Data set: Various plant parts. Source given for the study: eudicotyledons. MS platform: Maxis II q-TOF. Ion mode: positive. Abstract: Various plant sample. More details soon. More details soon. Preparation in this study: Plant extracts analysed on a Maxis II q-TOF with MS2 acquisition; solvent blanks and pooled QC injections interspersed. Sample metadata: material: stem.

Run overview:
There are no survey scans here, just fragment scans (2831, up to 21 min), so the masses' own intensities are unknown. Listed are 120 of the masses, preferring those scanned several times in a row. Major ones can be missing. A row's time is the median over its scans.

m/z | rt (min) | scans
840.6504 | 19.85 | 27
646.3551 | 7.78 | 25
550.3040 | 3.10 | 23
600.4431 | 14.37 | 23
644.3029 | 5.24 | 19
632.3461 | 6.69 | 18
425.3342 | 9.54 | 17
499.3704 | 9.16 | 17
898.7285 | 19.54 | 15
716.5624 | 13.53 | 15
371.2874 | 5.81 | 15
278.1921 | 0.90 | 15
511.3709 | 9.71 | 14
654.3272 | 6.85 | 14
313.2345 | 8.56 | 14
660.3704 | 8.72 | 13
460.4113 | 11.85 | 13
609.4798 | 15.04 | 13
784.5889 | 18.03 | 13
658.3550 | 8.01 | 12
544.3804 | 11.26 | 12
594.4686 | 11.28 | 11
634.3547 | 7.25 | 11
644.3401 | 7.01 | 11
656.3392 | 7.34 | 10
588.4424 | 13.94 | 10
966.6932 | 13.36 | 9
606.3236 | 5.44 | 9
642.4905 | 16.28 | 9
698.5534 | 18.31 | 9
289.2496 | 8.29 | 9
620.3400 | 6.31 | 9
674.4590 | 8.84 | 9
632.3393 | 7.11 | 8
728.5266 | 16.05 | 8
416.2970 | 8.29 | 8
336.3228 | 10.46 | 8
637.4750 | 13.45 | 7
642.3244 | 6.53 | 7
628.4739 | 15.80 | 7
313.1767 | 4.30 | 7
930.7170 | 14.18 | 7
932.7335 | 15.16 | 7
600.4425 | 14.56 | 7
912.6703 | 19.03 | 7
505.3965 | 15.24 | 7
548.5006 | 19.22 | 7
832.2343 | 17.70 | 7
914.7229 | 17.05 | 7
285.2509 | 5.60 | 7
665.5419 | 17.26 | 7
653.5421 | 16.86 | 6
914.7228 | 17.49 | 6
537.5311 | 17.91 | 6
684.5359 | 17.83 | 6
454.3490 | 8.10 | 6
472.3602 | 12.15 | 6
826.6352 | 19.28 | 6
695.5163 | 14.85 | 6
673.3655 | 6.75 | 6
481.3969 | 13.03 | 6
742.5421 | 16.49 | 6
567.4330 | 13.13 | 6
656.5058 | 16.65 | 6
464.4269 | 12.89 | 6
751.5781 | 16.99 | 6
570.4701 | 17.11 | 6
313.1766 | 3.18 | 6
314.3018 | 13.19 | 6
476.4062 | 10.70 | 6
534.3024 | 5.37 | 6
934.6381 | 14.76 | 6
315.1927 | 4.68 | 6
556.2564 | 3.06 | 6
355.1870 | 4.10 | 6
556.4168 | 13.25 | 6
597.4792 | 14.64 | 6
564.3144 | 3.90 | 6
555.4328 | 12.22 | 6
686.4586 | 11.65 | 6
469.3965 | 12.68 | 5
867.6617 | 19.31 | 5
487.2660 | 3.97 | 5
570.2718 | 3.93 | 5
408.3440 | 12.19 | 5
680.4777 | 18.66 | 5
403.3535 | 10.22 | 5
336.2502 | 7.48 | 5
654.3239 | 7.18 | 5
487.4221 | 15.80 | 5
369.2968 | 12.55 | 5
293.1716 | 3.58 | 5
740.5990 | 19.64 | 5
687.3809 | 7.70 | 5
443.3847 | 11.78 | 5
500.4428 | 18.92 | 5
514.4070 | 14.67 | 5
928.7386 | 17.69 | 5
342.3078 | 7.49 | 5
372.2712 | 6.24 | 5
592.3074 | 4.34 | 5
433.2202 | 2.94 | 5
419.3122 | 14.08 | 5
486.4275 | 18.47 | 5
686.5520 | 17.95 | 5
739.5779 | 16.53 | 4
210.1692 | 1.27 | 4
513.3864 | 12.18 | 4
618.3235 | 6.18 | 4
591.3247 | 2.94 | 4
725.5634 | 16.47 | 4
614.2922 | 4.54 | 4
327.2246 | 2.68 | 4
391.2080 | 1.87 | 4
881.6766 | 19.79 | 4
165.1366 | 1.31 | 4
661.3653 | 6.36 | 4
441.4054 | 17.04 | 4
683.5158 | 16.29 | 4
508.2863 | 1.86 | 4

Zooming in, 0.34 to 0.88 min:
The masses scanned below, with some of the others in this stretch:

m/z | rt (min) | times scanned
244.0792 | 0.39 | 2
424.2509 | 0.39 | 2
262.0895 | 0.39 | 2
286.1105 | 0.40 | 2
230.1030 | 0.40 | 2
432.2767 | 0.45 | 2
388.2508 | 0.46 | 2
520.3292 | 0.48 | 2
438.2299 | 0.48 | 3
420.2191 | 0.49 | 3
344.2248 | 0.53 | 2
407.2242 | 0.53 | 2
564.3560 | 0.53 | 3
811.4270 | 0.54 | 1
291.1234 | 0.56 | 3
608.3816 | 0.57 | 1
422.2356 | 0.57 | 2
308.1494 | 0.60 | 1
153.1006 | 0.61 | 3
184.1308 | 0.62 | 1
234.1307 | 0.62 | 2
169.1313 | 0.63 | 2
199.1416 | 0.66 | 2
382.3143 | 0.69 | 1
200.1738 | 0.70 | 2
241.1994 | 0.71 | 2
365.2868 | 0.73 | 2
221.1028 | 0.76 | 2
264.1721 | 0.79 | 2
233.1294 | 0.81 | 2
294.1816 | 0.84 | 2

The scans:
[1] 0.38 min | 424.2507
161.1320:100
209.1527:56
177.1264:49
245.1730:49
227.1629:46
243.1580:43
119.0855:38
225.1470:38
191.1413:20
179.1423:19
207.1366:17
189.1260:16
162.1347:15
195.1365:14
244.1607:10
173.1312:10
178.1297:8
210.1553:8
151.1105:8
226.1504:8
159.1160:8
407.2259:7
No confident match or formula.

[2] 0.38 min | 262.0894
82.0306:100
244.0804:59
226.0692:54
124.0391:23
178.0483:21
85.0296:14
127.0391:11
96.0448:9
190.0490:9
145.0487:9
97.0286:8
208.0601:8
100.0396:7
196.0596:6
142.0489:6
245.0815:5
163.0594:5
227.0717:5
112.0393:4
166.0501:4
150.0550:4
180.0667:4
Losses from the precursor: H2O to 244.0804, 2 H2O to 226.0692. Low-mass fragments fit 100.0396 C4H6NO2+, 85.0296 C4H5O2+.

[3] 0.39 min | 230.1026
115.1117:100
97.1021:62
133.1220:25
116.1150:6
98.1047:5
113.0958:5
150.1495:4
Ranked ion formulas (unconfirmed): C10H16NO5+, score 0.44. Low-mass fragments fit 133.1220 C7H17O2+, 97.1021 C7H13+.

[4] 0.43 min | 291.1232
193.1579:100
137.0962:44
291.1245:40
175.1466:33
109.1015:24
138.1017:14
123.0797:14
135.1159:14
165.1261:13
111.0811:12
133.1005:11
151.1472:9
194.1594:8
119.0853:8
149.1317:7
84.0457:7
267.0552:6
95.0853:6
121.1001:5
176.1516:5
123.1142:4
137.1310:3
Fragment formulas: 193.1579 C13H21O+, 137.0962 C9H13O+. Ion C13H23O5S+, likely [M+H]+ of C13H22O5S; structure open.
Structure candidates for C13H22O5S [M+H]+, most likely first:
  CC1=CC(=O)CC(C)(C)C1CCC(C)OS(=O)(=O)O (in silico): 0.15
  other: 0.85

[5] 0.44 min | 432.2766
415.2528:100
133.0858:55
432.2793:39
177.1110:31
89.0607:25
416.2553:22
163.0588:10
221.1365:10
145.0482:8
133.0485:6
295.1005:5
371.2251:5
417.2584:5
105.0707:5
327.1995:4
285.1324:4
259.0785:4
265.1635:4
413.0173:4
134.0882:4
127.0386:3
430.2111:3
Peaks explained: 415.2528 C18H39O10+, 177.1110 C8H17O4+, 133.0858 C6H13O3+, 89.0607 C4H9O2+. Likely Nonaethylene glycol, OCCOCCOCCOCCOCCOCCOCCOCCOCCO (C18H38O10, [M+NH4]+).
Structure candidates for C18H38O10 [M+NH4]+, most likely first:
  Nonaethylene glycol, OCCOCCOCCOCCOCCOCCOCCOCCOCCO: 0.85
  other: 0.15

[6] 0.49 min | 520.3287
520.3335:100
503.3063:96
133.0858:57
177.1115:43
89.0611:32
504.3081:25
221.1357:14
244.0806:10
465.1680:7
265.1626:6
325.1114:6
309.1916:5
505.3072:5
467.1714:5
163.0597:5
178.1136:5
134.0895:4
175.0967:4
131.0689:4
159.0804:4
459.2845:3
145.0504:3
Likely undecaethylene glycol, OCCOCCOCCOCCOCCOCCOCCOCCOCCOCCOCCO (C22H46O12, [M+NH4]+). A better scan would help confirm this.
Structure candidates for C22H46O12 [M+NH4]+, most likely first:
  undecaethylene glycol, OCCOCCOCCOCCOCCOCCOCCOCCOCCOCCOCCO: 0.79
  other: 0.21

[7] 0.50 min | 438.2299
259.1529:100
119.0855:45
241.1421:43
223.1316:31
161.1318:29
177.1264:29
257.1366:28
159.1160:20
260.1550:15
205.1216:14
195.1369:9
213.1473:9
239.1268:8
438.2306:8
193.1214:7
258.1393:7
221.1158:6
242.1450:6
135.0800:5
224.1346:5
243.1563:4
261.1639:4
Ranked ion formulas (unconfirmed): C26H32NO5+, score 0.33.

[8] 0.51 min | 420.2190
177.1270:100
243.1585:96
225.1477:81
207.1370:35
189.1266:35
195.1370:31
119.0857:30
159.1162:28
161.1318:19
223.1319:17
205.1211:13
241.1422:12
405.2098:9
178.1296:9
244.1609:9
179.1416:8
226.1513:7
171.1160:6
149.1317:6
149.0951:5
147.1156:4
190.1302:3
Fragment formulas: 243.1585 C13H23O4+, 225.1477 C13H21O3+, 207.1370 C13H19O2+, 195.1370 C12H19O2+, 189.1266 C13H17O+, 177.1270 C12H17O+. Ion formula probably C19H34NO9+.

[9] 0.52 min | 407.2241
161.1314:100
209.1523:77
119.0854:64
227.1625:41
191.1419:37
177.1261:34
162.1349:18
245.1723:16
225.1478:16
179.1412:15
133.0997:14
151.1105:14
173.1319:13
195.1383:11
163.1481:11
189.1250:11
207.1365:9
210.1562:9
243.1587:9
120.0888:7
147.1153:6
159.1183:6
Losses from the precursor: C6H10O5 to 245.1723, C6H12O6 to 227.1625.

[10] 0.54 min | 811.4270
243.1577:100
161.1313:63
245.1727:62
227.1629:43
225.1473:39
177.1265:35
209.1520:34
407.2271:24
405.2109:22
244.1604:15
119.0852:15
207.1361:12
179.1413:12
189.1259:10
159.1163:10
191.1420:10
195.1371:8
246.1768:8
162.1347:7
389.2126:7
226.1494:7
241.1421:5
Ion formula probably C36H68NaO18+. This ion alone may not settle the call.

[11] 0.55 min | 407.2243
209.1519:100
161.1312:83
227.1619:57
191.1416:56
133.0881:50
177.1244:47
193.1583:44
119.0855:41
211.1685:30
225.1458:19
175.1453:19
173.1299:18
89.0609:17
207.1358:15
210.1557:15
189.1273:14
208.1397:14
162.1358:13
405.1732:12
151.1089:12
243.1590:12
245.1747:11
Losses from the precursor: C6H12O6 to 227.1619. Low-mass fragments fit 89.0609 C4H9O2+.

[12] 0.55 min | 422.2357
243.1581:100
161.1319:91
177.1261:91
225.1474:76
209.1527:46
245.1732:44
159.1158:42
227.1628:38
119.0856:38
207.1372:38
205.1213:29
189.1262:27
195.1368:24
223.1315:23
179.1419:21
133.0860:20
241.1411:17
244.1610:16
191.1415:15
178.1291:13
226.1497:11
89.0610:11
Ranked ion formulas (unconfirmed): C19H36NO9+, score 0.41. Low-mass fragments fit 89.0610 C4H9O2+.

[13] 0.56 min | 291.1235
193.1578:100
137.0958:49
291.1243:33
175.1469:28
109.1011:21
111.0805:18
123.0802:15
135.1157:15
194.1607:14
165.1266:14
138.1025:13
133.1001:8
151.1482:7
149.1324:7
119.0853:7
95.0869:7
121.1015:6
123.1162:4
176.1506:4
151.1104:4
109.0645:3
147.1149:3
Assigned ions: 193.1578 C13H21O+, 137.0958 C9H13O+. Ion C13H23O5S+, likely [M+H]+ of C13H22O5S; structure open.
Structure candidates for C13H22O5S [M+H]+, most likely first:
  CC1=CC(=O)CC(C)(C)C1CCC(C)OS(=O)(=O)O (in silico): 0.15
  other: 0.85

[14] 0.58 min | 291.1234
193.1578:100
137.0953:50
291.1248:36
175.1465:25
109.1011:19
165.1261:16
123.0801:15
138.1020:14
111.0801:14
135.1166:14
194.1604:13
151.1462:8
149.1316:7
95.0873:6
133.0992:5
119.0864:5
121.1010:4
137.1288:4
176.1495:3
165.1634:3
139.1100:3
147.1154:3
Fragments: 193.1578 C13H21O+, 165.1261 C11H17O+, 137.0953 C9H13O+, 123.0801 C8H11O+, 111.0801 C7H11O+, 109.1011 C8H13+. Ion C13H23O5S+, likely [M+H]+ of C13H22O5S; structure open.
Structure candidates for C13H22O5S [M+H]+, most likely first:
  CC1=CC(=O)CC(C)(C)C1CCC(C)OS(=O)(=O)O (in silico): 0.15
  other: 0.85

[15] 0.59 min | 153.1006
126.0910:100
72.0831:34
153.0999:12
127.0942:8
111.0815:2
Ion formula probably C8H13N2O+. Possibly formed in the source.

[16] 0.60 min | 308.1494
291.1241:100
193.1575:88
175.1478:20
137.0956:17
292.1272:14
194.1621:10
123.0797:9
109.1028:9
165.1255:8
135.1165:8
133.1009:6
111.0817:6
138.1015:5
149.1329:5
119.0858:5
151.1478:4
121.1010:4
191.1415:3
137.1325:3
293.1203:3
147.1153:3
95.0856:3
Appears at about the same time as scan 4, and the two masses fit one molecule, C13H22O5S, as [M+H]+ there and [M+NH4]+ here. Without that clue: Ranked ion formulas (unconfirmed): C16H22NO5+, score 0.88. If right, neutral C16H18O5, [M+NH4]+. Under C16H22NO5+: assigned product ions: 291.1241 C16H19O5+, 193.1575 C13H21O+, 175.1478 C13H19+, 137.0956 C9H13O+, 123.0797 C8H11O+, 109.1028 C8H13+. Losses from the precursor: NH3 to 291.1241.

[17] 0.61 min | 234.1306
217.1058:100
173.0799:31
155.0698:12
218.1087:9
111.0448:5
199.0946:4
Assigned product ions: 217.1058 C10H17O5+, 199.0946 C10H15O4+, 173.0799 C8H13O4+, 155.0698 C8H11O3+, 111.0448 C6H7O2+. Likely Lactone G (AA-DEG), O=C1CCCCC(=O)OCCOCCO1 (C10H16O5, [M+NH4]+).
Structure candidates for C10H16O5 [M+NH4]+, most likely first:
  Lactone G (AA-DEG), O=C1CCCCC(=O)OCCOCCO1: 0.85
  other: 0.15

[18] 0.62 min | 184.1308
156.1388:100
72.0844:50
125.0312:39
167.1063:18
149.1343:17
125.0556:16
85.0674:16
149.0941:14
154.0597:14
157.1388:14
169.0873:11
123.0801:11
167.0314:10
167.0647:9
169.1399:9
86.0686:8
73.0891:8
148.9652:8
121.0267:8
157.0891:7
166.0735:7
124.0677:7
Ion formula probably C10H18NO2+. A better scan would help confirm this.

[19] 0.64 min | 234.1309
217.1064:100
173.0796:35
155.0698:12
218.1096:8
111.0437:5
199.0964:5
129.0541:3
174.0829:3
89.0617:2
Fragment formulas: 217.1064 C10H17O5+, 199.0964 C10H15O4+, 173.0796 C8H13O4+, 155.0698 C8H11O3+, 111.0437 C6H7O2+. Likely Lactone G (AA-DEG), O=C1CCCCC(=O)OCCOCCO1 (C10H16O5, [M+NH4]+).
Structure candidates for C10H16O5 [M+NH4]+, most likely first:
  Lactone G (AA-DEG), O=C1CCCCC(=O)OCCOCCO1: 0.85
  other: 0.15

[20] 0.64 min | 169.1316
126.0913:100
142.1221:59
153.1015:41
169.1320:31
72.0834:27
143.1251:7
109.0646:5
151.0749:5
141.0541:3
Fragment formulas: 153.1015 C8H13N2O+, 142.1221 C8H16NO+, 126.0913 C7H12NO+, 109.0646 C7H9O+. Ion C9H17N2O+, likely [M+H]+ of C9H16N2O; structure open.

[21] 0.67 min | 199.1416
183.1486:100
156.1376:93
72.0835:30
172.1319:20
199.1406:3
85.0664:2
Ion formula probably C10H19N2O2+. A better scan would help confirm this.

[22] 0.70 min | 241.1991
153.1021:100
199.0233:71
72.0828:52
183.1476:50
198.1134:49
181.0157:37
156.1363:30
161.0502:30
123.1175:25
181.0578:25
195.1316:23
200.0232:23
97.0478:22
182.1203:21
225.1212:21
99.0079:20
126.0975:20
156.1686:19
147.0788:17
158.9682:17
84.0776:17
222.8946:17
Low-mass fragments fit 123.1175 C9H15+.

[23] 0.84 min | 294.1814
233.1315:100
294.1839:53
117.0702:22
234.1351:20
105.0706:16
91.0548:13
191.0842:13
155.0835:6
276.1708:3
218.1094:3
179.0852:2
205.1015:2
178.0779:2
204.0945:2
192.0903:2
Fragments: 233.1315 C18H17+, 117.0702 C9H9+, 105.0706 C8H9+, 91.0548 C7H7+. Ion formula probably C20H24NO+.

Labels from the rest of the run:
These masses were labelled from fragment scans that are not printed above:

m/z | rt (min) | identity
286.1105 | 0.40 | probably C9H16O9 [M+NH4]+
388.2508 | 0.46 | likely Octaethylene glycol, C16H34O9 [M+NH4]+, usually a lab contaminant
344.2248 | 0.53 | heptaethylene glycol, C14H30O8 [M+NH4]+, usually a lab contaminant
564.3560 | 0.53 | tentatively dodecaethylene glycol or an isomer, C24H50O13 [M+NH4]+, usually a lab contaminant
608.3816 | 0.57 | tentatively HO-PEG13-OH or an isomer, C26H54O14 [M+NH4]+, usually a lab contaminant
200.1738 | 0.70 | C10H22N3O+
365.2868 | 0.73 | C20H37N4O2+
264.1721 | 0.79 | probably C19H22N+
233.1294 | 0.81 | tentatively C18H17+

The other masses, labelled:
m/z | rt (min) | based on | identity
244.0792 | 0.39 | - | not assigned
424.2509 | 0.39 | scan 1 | not assigned
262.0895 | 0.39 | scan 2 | not assigned
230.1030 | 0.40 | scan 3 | not assigned
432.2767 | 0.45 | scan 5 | likely Nonaethylene glycol, C18H38O10 [M+NH4]+, usually a lab contaminant
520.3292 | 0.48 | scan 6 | likely undecaethylene glycol, C22H46O12 [M+NH4]+, usually a lab contaminant
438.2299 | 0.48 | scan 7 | not assigned
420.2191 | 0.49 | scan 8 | tentatively C19H34NO9+
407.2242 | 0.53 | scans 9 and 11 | not assigned
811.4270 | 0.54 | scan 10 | tentatively C36H68NaO18+
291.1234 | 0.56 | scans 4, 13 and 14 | probably C13H22O5S [M+H]+
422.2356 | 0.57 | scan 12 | not assigned
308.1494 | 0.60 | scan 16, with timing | probably [M+NH4]+ of the molecule that gives 291.1234 (C13H22O5S)
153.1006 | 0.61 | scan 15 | tentatively C8H13N2O+
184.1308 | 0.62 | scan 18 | tentatively C10H18NO2+
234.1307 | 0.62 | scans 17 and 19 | likely Lactone G (AA-DEG), C10H16O5 [M+NH4]+, usually a lab contaminant
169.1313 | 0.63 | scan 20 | probably C9H16N2O [M+H]+
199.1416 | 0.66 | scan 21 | tentatively C10H19N2O2+
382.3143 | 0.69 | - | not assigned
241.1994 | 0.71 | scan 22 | not assigned
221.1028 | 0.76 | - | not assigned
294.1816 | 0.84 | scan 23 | tentatively C20H24NO+

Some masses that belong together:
- At 0.56 min, 2 masses probably come from one molecule, C13H22O5S: 291.1234 [M+H]+ and 308.1494 [M+NH4]+.